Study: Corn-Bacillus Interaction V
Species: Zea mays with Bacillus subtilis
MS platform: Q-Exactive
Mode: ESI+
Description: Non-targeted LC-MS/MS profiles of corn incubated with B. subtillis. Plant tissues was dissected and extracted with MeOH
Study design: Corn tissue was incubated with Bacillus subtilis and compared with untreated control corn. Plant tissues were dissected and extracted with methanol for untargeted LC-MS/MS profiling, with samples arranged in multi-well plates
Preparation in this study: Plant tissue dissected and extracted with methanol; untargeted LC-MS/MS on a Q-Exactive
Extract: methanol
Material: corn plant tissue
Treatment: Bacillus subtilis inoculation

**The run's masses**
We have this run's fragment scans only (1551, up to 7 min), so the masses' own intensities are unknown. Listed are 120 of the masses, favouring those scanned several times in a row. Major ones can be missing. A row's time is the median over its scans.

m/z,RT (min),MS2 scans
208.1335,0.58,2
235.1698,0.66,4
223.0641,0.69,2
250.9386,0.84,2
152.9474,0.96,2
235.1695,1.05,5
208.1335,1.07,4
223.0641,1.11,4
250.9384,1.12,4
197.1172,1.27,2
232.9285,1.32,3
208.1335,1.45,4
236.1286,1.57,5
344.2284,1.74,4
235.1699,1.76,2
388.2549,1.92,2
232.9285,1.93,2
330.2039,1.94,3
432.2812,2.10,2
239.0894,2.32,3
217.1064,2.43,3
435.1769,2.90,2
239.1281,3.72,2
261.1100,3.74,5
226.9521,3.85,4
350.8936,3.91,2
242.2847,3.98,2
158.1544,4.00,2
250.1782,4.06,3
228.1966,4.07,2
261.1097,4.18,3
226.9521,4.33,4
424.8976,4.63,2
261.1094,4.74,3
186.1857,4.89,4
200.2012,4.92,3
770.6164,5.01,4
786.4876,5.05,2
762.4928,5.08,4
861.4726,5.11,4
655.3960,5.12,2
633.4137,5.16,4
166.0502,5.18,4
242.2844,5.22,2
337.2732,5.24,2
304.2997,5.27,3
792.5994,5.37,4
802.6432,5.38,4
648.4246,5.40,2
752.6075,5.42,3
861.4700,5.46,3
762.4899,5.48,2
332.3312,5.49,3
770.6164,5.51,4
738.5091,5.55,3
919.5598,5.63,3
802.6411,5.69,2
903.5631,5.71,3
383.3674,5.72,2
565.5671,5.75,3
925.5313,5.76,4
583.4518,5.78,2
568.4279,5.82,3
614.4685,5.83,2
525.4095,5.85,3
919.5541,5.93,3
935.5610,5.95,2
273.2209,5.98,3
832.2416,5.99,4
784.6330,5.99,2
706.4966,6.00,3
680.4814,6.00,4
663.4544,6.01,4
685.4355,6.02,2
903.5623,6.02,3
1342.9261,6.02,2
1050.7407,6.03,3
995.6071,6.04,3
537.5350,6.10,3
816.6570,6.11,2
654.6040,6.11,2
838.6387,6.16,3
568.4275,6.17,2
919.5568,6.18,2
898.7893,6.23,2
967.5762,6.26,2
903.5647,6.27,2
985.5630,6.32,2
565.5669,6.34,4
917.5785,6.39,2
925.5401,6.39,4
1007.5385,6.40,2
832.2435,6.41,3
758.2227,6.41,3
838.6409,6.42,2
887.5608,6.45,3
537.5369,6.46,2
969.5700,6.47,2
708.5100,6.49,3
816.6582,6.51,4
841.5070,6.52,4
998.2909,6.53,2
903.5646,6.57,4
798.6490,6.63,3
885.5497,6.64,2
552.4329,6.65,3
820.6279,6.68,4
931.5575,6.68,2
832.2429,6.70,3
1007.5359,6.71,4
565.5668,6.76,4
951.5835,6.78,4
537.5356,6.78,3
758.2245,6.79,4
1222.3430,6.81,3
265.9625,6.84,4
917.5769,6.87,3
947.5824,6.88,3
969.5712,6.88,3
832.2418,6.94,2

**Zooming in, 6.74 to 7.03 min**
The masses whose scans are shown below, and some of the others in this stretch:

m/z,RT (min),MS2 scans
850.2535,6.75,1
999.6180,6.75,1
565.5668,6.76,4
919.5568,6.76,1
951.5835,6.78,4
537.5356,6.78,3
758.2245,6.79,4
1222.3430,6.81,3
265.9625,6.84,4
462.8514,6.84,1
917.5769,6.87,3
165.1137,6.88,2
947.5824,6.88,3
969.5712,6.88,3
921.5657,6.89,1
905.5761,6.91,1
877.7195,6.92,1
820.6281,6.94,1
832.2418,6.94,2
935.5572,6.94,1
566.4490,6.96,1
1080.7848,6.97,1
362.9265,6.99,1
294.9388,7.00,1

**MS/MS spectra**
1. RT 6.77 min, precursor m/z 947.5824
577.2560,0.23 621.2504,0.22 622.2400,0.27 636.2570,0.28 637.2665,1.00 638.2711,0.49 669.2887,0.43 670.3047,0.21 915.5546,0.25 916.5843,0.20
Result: Mass differences fit CH4O to 915.5546.

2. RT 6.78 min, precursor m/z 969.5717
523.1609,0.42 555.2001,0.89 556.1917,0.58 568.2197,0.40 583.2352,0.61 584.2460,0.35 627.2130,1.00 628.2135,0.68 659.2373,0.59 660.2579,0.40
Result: Best ion formula, uncertain: C57H78N4NaO8+. Another ion of the same compound would help confirm this. Confidence 0.65.
Peaks:
  659.2373 = C37H36N2NaO8+
  627.2130 = C36H32N2NaO7+
  584.2460 = C38H34NO5+
  568.2197 = C34H31N3NaO4+
  556.1917 = C30H31NNaO8+

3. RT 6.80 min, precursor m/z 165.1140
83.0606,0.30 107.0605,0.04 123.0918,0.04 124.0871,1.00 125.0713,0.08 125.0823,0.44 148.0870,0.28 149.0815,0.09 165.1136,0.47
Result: Ion formula C8H13N4+; adduct and structure open. Confidence 1.00.
Peaks:
  165.1136 = precursor
  149.0815 = C7H9N4+ loss of CH4
  148.0870 = C8H10N3+ loss of NH3
  125.0823 = C5H9N4+ loss of C3H4
  124.0871 = C6H10N3+ loss of C2H3N
  123.0918 = C7H11N2+ loss of CH2N2
  107.0605 = C6H7N2+ loss of C2H6N2
  83.0606 = C4H7N2+ loss of C4H6N2

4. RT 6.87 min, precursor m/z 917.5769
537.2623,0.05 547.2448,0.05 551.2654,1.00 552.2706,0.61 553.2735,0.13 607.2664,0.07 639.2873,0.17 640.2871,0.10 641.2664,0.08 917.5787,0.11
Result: Best ion formula, uncertain: C56H77N4O7+. Confidence 0.68.
Ranked candidates for C56H76N4O7 [M+H]+:
  C=Cc1c(C)c2cc3nc(c4c5nc(cc6[nH]c(cc1[nH]2)c(C)c6CC)C(C)=C5C(=O)OC4(OC)C(=O)OC)C(CCC(=O)OCC=C(C)CCCC(C)CCCC(C)CCCC(C)C)C3C (0.16)
  C=Cc1c2[nH]c(c1C)C=C1N=C(C(=C(O)C(=O)OC)C3=NC(=CC4=NC(=C2)C(C)=C4CC)C(C)=C3C(=O)OC)C(CCC(=O)OCC=C(C)CCCC(C)CCCC(C)CCCC(C)C)C1C (0.06)
  not listed (0.78)
Peaks:
  917.5787 = precursor
  640.2871 = C36H40N4O7+•
  607.2664 = C38H39O7+
  552.2706 = C30H38N3O7+
  551.2654 = C33H35N4O4+
  547.2448 = C31H35N2O7+

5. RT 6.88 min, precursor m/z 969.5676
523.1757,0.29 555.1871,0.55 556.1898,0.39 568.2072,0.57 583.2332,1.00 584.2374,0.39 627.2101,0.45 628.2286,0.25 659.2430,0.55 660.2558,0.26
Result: Best ion formula, uncertain: C57H78N4NaO8+. Another ion of the same compound would help confirm this. Confidence 0.54.
Peaks:
  660.2558 = C38H39NNaO8+
  628.2286 = C37H35NNaO7+
  627.2101 = C36H32N2NaO7+
  556.1898 = C34H29NaO6+•

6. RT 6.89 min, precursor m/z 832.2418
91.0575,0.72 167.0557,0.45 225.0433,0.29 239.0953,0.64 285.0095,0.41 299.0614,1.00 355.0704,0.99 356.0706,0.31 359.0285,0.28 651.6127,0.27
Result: Reads as siloxane background ion. Confidence 0.95.

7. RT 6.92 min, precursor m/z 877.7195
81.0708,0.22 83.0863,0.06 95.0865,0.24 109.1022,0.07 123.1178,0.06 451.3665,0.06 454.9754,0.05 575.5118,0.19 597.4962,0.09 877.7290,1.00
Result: By mass alone: 123.1178 C9H15+, 109.1022 C8H13+, 95.0865 C7H11+, 83.0863 C6H11+, 81.0708 C6H9+.

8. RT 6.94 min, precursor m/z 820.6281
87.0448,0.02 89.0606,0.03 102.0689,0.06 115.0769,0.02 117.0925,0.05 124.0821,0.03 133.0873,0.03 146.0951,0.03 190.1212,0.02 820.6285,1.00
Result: Best ion formula, uncertain: C46H87NNaO9+. Another ion of the same compound would help confirm this.

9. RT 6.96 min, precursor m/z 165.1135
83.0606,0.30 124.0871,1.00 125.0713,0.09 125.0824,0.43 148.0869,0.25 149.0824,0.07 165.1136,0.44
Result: Ion formula C8H13N4+; adduct and structure open. Confidence 1.00.
Peaks:
  165.1136 = precursor
  149.0824 = C7H9N4+ loss of CH4
  148.0869 = C8H10N3+ loss of NH3
  125.0824 = C5H9N4+ loss of C3H4
  124.0871 = C6H10N3+ loss of C2H3N
  83.0606 = C4H7N2+ loss of C4H6N2

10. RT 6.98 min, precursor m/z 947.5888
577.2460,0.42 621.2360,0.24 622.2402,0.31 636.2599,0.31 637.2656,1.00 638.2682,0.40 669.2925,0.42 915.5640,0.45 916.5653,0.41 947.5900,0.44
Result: Mass differences fit CH4O to 915.5640.

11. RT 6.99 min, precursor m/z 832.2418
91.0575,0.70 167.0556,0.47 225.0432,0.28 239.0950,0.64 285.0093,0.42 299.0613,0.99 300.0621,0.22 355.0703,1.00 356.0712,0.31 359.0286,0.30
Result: Reads as siloxane background ion. Confidence 0.95.

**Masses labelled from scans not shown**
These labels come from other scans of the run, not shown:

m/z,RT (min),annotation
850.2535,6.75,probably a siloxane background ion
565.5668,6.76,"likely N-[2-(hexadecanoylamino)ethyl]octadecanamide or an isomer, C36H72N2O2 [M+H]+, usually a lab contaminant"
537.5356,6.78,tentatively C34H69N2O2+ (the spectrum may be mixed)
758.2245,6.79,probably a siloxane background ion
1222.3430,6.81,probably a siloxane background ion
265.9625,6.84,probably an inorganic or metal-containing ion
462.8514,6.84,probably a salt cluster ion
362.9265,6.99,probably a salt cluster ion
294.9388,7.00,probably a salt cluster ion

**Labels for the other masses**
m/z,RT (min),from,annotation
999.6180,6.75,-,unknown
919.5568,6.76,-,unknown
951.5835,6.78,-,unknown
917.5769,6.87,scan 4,tentatively C56H77N4O7+
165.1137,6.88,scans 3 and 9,C8H13N4+
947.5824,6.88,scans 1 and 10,unknown
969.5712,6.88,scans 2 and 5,tentatively C57H78N4NaO8+
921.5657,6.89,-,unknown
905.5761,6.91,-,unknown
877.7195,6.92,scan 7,unknown
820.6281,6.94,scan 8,tentatively C46H87NNaO9+
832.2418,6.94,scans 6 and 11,probably a siloxane background ion
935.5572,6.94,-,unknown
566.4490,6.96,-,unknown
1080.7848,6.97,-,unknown